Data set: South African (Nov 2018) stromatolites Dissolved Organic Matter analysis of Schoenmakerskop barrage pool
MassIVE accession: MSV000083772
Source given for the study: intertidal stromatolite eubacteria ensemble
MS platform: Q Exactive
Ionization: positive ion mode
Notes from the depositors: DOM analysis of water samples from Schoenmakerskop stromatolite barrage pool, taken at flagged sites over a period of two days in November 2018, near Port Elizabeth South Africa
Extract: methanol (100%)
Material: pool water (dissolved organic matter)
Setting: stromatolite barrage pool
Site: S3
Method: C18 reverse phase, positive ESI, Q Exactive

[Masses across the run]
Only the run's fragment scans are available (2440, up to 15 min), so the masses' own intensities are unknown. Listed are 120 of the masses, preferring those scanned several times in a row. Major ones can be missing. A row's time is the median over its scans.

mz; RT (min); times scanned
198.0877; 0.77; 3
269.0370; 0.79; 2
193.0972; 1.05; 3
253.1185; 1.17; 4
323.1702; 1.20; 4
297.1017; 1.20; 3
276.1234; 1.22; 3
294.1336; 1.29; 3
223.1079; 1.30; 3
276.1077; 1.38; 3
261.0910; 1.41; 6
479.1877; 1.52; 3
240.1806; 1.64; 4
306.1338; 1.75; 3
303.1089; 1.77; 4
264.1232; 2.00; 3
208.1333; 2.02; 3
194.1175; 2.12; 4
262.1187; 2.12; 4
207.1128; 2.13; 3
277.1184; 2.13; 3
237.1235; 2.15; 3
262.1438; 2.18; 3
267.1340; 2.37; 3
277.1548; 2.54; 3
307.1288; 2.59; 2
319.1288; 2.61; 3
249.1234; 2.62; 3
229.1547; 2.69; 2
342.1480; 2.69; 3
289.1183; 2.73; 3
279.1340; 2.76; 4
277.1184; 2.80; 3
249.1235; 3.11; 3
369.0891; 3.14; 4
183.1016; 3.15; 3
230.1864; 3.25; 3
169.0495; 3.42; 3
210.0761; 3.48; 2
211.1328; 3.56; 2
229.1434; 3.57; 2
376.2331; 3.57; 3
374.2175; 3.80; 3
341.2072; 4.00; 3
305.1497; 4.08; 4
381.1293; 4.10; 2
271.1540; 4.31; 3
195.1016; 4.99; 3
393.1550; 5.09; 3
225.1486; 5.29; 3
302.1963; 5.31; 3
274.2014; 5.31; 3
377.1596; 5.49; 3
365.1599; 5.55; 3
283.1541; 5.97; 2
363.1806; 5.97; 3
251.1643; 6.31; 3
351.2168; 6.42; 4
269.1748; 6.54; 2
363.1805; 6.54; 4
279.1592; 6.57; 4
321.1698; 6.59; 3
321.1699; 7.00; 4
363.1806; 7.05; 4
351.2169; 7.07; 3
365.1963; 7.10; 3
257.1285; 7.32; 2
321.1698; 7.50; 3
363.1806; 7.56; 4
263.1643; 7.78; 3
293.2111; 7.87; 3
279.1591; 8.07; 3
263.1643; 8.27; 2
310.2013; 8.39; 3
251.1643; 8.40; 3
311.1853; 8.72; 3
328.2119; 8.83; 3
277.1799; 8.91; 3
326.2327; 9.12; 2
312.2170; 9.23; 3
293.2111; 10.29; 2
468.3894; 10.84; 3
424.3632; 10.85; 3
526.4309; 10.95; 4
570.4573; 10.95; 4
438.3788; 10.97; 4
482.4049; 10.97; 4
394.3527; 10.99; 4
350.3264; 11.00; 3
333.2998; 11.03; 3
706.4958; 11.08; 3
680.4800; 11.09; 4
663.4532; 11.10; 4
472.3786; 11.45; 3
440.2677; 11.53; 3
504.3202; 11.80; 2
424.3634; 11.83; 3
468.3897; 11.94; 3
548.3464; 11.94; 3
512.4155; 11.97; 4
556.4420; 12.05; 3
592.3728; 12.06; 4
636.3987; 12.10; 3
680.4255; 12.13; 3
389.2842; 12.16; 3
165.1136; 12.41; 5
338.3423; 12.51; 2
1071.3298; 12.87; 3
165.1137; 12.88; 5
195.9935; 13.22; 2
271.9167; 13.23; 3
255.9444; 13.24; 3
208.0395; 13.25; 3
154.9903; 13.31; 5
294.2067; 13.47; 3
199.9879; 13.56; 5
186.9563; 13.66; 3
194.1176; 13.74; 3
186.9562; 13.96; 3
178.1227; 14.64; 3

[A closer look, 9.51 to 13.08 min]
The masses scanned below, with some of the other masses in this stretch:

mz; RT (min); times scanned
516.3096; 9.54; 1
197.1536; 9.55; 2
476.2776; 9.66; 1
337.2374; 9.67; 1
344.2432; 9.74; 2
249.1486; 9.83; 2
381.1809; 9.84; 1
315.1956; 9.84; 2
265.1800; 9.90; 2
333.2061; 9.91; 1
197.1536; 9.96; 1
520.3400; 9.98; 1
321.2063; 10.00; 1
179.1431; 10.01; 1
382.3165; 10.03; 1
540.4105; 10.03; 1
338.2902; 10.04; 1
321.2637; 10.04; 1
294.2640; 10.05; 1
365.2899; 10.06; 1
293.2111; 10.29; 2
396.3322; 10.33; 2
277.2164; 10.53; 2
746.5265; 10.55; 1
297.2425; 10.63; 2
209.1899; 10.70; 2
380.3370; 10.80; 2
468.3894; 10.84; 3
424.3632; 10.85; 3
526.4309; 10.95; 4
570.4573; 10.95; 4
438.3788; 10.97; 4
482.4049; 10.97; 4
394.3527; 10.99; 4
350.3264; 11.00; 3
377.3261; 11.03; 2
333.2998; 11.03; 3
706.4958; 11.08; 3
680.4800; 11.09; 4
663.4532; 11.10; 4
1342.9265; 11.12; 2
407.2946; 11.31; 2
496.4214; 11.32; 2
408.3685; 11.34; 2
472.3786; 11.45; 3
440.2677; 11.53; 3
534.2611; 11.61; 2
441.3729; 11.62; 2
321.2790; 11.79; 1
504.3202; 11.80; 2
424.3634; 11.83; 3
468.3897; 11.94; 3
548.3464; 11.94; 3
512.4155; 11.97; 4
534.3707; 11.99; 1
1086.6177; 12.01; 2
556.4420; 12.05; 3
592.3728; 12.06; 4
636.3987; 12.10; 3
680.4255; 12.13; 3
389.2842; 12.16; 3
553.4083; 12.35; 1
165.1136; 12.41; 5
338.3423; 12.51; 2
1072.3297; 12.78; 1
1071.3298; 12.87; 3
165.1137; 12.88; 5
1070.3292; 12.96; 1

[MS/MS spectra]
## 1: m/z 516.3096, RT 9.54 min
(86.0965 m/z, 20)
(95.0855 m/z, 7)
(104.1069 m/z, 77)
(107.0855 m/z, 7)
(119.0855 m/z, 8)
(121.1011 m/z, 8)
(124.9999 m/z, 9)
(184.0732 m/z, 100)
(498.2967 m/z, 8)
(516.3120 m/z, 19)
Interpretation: Peaks explained: 184.0732 C5H15NO4P+, 104.1069 C5H14NO+, 86.0965 C5H12N+. LPC 18:4, C26H46NO7P, [M+H]+; lysophosphatidylcholine by its class-specific fragments. Double-bond position and branching are not determined.

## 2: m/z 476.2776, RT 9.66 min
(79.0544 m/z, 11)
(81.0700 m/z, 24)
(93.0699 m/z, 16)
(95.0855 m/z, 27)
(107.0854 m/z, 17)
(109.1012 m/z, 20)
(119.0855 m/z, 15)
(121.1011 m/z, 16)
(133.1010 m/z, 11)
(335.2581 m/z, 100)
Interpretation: Assigned product ions: 335.2581 C21H35O3+, 95.0855 C7H11+, 81.0700 C6H9+. Fragments are those of a lysophosphatidylethanolamine. Mass fits LPE 18:3, C23H42NO7P, as [M+H]+. Double-bond position and branching are not determined.

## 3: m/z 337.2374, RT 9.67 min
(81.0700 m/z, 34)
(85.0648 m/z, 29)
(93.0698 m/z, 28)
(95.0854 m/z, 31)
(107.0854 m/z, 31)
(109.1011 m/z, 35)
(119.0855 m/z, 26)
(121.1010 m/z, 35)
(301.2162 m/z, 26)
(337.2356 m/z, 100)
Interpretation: Assigned ions: 109.1011 C8H13+, 107.0854 C8H11+, 95.0854 C7H11+, 81.0700 C6H9+. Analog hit: FA 18:2;O3 | [M+H-2H2O]+ | delta +44.0262 | +C2H4O. That gives C20H33O4+. Treat the relationship as a lead only.

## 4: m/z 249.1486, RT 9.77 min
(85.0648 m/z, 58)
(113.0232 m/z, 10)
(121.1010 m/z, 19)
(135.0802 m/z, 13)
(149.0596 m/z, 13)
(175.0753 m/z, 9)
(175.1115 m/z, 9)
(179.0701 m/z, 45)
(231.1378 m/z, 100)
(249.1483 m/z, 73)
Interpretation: Fragments: 231.1378 C15H19O2+, 179.0701 C10H11O3+, 85.0648 C5H9O+. Level 3: related to the [M+H-H2O]+ ion of 9a-hydroxy-3,4a,5-trimethyl-5,6,7,8,8a,9-hexahydro-4H-benzo[f][1]benzofuran-2-one, CC1=C2CC3(C)C(C)CCCC3CC2(O)OC1=O, with +O (+15.9949 Da). That gives C15H21O3+. The scaffold is a hypothesis.

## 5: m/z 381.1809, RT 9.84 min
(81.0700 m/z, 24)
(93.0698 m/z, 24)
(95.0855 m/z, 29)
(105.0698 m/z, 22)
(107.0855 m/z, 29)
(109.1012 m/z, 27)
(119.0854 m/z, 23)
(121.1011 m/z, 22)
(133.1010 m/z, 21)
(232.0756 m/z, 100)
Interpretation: Ion C22H25N2O4+, likely [M+NH4]+ of C22H21NO4; structure open. Confidence 0.96. Likely class: Benzene and substituted derivatives.
Possible structures for C22H21NO4 [M+NH4]+ (probability):
- CCC(COC(=O)C(C#N)=C(c1ccccc1)c1ccccc1)CC(=O)O (0.13)
- 4-acetyloxybutyl 2-cyano-3,3-diphenylprop-2-enoate, CC(=O)OCCCCOC(=O)C(C#N)=C(c1ccccc1)c1ccccc1 (0.06)
- something else (0.81)

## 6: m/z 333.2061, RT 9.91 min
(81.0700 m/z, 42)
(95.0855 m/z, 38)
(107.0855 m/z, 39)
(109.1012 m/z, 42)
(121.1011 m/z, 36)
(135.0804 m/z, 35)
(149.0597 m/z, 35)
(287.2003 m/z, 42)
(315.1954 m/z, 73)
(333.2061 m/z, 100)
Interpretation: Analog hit: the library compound | CC1CCC2(CO)C(C(=O)O)=CCCC2C1(C)CCC(CO)CCO | [M+H-2H2O]+ | delta +13.9793 | +O -H2. Ion formula C20H29O4+. The formula is firmer than the structure.

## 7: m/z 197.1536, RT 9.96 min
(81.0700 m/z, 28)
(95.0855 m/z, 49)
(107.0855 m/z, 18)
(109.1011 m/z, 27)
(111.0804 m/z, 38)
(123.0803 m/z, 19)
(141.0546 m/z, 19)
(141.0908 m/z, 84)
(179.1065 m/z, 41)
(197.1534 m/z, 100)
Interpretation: Peaks explained: 141.0908 C8H13O2+, 95.0855 C7H11+. The ion is C12H21O2+. Confidence 1.00.

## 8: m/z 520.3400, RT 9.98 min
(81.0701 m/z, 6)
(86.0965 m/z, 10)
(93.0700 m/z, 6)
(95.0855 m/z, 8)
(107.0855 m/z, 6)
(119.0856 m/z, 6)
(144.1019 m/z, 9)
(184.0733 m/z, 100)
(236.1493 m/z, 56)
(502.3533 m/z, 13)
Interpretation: Peaks explained: 184.0733 C5H15NO4P+, 86.0965 C5H12N+. [M+H]+ of LPC 18:2, C26H50NO7P (rule-based lipid annotation).

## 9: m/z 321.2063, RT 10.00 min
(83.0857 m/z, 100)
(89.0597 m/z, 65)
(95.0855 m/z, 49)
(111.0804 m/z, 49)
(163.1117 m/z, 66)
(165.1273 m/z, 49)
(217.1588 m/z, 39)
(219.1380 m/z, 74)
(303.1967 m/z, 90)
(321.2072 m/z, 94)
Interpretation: The ion is C19H29O4+. Confidence 1.00.

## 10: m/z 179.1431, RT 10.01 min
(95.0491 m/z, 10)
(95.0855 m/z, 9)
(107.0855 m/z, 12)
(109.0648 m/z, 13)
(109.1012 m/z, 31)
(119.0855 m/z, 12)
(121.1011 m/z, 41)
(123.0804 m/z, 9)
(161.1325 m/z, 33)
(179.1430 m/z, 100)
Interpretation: Peaks explained: 161.1325 C12H17+, 109.1012 C8H13+, 109.0648 C7H9O+, 107.0855 C8H11+. The ion is C12H19O+. Confidence 1.00.

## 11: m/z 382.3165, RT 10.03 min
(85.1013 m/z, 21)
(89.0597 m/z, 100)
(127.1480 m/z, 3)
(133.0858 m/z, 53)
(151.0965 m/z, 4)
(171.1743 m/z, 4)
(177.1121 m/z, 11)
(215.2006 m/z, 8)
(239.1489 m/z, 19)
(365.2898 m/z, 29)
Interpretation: Ion C19H44NO6+, likely [M+NH4]+ of C19H40O6; structure open. Confidence 1.00. Likely class: Organooxygen compounds.

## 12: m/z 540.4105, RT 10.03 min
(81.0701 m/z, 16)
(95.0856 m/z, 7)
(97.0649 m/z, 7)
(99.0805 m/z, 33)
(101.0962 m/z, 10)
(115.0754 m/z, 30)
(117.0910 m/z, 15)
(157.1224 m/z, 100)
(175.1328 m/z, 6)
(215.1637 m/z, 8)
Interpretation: Ion C27H58NO9+, likely [M+NH4]+ of C27H54O9; structure open. Confidence 0.93. Likely class: Organooxygen compounds.
Possible structures for C27H54O9 [M+NH4]+ (probability):
- C=CCOCC(C)OCC(C)OCC(C)OCC(C)OCC(C)OCC(C)OCC(C)OCC(C)O (in silico) (0.20)
- something else (0.80)

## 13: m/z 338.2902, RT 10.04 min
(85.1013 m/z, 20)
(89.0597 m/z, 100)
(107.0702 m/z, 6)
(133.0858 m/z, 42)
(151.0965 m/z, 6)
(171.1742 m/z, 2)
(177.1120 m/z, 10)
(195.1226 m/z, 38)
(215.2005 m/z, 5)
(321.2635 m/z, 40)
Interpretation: Ion C17H40NO5+, likely [M+NH4]+ of C17H36O5; structure open. Confidence 1.00. Likely class: Organooxygen compounds.
Possible structures for C17H36O5 [M+NH4]+ (probability):
- 2-[2-[2-(2-nonoxyethoxy)ethoxy]ethoxy]ethanol, CCCCCCCCCOCCOCCOCCOCCO (0.34)
- 2-[2-[2-[2-(7-methyloctoxy)ethoxy]ethoxy]ethoxy]ethanol, CC(C)CCCCCCOCCOCCOCCOCCO (0.06)
- something else (0.60)

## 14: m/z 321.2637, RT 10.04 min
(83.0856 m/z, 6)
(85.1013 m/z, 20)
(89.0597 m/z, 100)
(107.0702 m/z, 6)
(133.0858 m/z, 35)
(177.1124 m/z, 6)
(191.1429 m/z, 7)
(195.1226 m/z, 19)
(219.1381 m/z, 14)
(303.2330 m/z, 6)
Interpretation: Appears at about the same time as scan 13, and together they fit one molecule, C17H36O5, as [M+NH4]+ there and [M+H]+ here. Tentatively 2-[2-[2-(2-nonoxyethoxy)ethoxy]ethoxy]ethanol, CCCCCCCCCOCCOCCOCCOCCO or a related isomer (C17H36O5, [M+H]+). Confidence 0.51. Likely class: Organooxygen compounds.
Possible structures for C17H36O5 [M+H]+ (probability):
- 2-[2-[2-(2-nonoxyethoxy)ethoxy]ethoxy]ethanol, CCCCCCCCCOCCOCCOCCOCCO (0.20)
- something else (0.80)

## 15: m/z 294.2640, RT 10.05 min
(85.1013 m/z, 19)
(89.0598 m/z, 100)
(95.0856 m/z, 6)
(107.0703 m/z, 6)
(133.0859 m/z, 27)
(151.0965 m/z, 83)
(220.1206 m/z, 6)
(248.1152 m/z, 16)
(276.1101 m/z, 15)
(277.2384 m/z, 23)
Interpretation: Ion C15H36NO4+, likely [M+NH4]+ of C15H32O4; structure open. Confidence 0.95. Likely class: Organooxygen compounds.
Possible structures for C15H32O4 [M+NH4]+ (probability):
- 2-[2-(2-nonoxyethoxy)ethoxy]ethanol, CCCCCCCCCOCCOCCOCCO (0.45)
- 2-[2-[2-(7-methyloctoxy)ethoxy]ethoxy]ethanol, CC(C)CCCCCCOCCOCCOCCO (0.04)
- something else (0.51)

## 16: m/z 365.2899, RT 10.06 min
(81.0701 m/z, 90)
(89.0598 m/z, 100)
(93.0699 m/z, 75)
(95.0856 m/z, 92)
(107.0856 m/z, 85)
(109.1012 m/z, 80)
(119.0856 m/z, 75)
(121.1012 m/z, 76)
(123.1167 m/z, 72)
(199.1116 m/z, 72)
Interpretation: Elutes with scan 11, and together they fit one molecule, C19H40O6, as [M+NH4]+ there and [M+H]+ here. So this ion is probably C19H41O6+.

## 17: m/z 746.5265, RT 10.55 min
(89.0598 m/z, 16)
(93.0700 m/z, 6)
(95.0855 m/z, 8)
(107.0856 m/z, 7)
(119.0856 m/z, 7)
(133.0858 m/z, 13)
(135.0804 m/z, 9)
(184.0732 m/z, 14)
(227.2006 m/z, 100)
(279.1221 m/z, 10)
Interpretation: Tentatively CCCCCCCCCCCC(=O)OCCOCCOCCOCCOCCOCCOCCOCCOCCOCCOCCOCCO or a related isomer (C36H72O14, [M+NH4]+). Confidence 0.67. Likely class: Fatty Acyls. This scan alone may not settle the call.

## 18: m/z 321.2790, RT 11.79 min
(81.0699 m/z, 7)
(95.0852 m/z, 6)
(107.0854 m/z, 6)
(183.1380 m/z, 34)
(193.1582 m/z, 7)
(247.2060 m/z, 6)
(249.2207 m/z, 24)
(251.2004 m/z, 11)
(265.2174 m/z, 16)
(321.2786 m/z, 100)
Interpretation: Losses from the precursor: C4H8 to 265.2174. Assigned product ions: 251.2004 C16H27O2+, 249.2207 C17H29O+, 183.1380 C11H19O2+, 81.0699 C6H9+. Ion C21H37O2+, likely [M+H]+ of C21H36O2; structure open. Confidence 0.78.

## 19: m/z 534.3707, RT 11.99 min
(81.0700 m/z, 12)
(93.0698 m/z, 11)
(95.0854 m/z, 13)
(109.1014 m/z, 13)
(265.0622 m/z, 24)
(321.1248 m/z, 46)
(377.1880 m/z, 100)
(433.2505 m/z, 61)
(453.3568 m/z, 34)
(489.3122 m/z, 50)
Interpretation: Losses from the precursor: C2H7N to 489.3122. Small ions: 109.1014 C8H13+, 95.0854 C7H11+, 93.0698 C7H9+, 81.0700 C6H9+. Formula candidates: C31H53NO4P+ 0.72. The first would be C31H52NO4P as [M+H]+. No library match.

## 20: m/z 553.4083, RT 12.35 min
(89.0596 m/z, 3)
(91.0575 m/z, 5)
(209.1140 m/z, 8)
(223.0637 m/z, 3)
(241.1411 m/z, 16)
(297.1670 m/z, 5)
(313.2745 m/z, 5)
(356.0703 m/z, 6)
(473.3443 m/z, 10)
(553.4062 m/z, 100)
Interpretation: Ion C30H58NaO7+, likely [M+Na]+ of C30H58O7; structure open. Another ion of the same compound would help confirm this. Confidence 0.81.

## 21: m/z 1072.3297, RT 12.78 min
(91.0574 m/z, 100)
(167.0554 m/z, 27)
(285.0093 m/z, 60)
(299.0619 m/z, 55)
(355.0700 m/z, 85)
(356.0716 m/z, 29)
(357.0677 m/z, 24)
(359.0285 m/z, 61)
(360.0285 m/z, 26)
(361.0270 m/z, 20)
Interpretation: Reads as siloxane background ion. Confidence 0.95.

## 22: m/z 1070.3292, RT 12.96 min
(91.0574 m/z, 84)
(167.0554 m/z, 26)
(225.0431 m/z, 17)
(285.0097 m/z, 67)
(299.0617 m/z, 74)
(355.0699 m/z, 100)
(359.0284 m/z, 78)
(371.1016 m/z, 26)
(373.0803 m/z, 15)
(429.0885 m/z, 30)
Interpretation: Reads as siloxane background ion. Confidence 0.95.

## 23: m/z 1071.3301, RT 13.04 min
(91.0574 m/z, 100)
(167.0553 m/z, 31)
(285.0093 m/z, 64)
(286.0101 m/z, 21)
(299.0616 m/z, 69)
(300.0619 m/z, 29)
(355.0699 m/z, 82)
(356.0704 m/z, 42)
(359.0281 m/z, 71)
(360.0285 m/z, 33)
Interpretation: Reads as siloxane background ion. Confidence 0.95.

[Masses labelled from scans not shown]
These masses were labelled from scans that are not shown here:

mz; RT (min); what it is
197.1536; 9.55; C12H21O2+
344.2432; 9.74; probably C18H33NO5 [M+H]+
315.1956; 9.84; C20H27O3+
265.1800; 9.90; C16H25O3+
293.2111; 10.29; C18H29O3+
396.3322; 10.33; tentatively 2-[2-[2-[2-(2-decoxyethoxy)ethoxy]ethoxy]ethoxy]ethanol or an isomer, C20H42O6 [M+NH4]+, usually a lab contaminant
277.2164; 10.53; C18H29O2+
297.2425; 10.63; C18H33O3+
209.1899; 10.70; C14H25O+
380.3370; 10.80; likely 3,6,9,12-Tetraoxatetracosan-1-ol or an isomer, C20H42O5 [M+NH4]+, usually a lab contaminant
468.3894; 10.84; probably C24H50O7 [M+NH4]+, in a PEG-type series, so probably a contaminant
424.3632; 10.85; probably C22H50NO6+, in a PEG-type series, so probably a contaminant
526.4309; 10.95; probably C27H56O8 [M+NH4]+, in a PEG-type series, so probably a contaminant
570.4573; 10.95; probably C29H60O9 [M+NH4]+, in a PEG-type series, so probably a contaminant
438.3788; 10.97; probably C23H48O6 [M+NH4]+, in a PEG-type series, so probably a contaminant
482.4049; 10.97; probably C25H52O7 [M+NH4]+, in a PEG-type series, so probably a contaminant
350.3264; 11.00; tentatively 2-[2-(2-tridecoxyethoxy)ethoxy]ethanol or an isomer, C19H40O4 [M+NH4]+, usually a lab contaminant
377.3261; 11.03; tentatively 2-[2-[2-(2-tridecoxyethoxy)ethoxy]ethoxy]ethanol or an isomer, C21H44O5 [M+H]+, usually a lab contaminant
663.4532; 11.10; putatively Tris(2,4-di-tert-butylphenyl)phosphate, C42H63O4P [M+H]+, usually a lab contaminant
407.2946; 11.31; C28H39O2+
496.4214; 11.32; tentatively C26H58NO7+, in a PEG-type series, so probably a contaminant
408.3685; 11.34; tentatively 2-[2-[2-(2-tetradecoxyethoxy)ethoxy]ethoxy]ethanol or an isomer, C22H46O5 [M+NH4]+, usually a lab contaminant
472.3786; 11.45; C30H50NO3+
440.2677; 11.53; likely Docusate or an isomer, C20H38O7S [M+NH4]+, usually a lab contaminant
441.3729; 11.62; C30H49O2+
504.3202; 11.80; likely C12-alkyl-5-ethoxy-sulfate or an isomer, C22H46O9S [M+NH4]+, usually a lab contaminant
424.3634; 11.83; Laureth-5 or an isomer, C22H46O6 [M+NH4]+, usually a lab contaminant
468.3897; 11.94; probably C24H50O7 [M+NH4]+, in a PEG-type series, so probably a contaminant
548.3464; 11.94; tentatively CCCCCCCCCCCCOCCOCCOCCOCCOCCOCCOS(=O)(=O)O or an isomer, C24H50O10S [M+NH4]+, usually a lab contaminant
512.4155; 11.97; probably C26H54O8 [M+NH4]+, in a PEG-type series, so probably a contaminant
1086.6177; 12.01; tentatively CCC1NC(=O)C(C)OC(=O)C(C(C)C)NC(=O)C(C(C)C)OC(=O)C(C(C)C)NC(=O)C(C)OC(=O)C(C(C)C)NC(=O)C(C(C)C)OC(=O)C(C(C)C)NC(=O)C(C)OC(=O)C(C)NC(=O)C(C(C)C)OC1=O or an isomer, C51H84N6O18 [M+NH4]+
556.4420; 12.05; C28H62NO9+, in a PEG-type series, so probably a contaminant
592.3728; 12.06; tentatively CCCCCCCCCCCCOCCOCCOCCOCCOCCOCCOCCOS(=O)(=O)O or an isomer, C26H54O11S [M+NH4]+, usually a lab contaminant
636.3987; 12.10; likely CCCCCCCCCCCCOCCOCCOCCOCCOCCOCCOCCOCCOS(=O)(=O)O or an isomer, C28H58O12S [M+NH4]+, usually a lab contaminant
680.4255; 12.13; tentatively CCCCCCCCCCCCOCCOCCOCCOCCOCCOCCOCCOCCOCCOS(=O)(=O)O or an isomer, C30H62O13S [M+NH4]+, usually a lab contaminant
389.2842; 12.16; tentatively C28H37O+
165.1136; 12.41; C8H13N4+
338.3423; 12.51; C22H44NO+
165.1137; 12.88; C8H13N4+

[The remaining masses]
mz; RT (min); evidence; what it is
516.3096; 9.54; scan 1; LPC 18:4, C26H46NO7P [M+H]+
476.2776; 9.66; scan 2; LPE 18:3, C23H42NO7P [M+H]+
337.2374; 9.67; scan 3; C20H33O4+
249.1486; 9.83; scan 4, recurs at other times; C15H21O3+ (perhaps background, or a peak's tail)
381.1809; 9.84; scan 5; probably C22H21NO4 [M+NH4]+
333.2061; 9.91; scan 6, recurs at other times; C20H29O4+ (perhaps background, or a peak's tail)
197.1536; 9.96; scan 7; C12H21O2+
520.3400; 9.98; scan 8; LPC 18:2, C26H50NO7P [M+H]+
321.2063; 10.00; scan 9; C19H29O4+
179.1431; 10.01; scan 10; C12H19O+
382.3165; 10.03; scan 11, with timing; probably [M+NH4]+ of the molecule that gives 365.2899 (C19H40O6)
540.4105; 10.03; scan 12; probably C27H54O9 [M+NH4]+
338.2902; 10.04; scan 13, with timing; probably [M+NH4]+ of the molecule that gives 321.2637 (C17H36O5), usually a lab contaminant
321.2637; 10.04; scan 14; tentatively 2-[2-[2-(2-nonoxyethoxy)ethoxy]ethoxy]ethanol or an isomer, C17H36O5 [M+H]+, usually a lab contaminant
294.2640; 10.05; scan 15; probably C15H32O4 [M+NH4]+
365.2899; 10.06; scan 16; probably C19H40O6 [M+H]+
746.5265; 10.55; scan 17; tentatively CCCCCCCCCCCC(=O)OCCOCCOCCOCCOCCOCCOCCOCCOCCOCCOCCOCCO or an isomer, C36H72O14 [M+NH4]+, usually a lab contaminant
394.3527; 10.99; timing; probably [M+NH4]+ of the molecule that gives 377.3261 (C21H44O5), usually a lab contaminant
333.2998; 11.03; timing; probably [M+H]+ of the molecule that gives 350.3264 (tentatively 2-[2-(2-tridecoxyethoxy)ethoxy]ethanol or an isomer), usually a lab contaminant
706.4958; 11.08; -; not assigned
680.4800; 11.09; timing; probably [M+NH4]+ of the molecule that gives 663.4532 (putatively Tris(2,4-di-tert-butylphenyl)phosphate), usually a lab contaminant
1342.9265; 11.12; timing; probably [2M+NH4]+ of the molecule that gives 663.4532 (putatively Tris(2,4-di-tert-butylphenyl)phosphate), usually a lab contaminant
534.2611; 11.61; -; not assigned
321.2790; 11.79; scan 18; probably C21H36O2 [M+H]+
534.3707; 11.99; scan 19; not assigned
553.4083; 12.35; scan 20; probably C30H58O7 [M+Na]+
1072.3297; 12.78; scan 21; probably a siloxane background ion
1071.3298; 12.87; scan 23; probably a siloxane background ion
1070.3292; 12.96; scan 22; probably a siloxane background ion

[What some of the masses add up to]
- At 10.04 min, 2 masses probably come from one molecule, tentatively 2-[2-[2-(2-nonoxyethoxy)ethoxy]ethoxy]ethanol or an isomer (C17H36O5), usually a lab contaminant: 321.2637 [M+H]+ and 338.2902 [M+NH4]+.
- At 10.06 min, 2 masses probably come from one molecule, C19H40O6: 365.2899 [M+H]+ and 382.3165 [M+NH4]+.
- At 11.00 min, 2 masses probably come from one molecule, tentatively 2-[2-(2-tridecoxyethoxy)ethoxy]ethanol or an isomer (C19H40O4), usually a lab contaminant: 350.3264 [M+NH4]+ and 333.2998 [M+H]+.
- At 11.03 min, 2 masses probably come from one molecule, tentatively 2-[2-[2-(2-tridecoxyethoxy)ethoxy]ethoxy]ethanol or an isomer (C21H44O5), usually a lab contaminant: 377.3261 [M+H]+ and 394.3527 [M+NH4]+.
- At 11.10 min, 3 masses probably come from one molecule, putatively Tris(2,4-di-tert-butylphenyl)phosphate (C42H63O4P), usually a lab contaminant: 663.4532 [M+H]+, 680.4800 [M+NH4]+ and 1342.9265 [2M+NH4]+.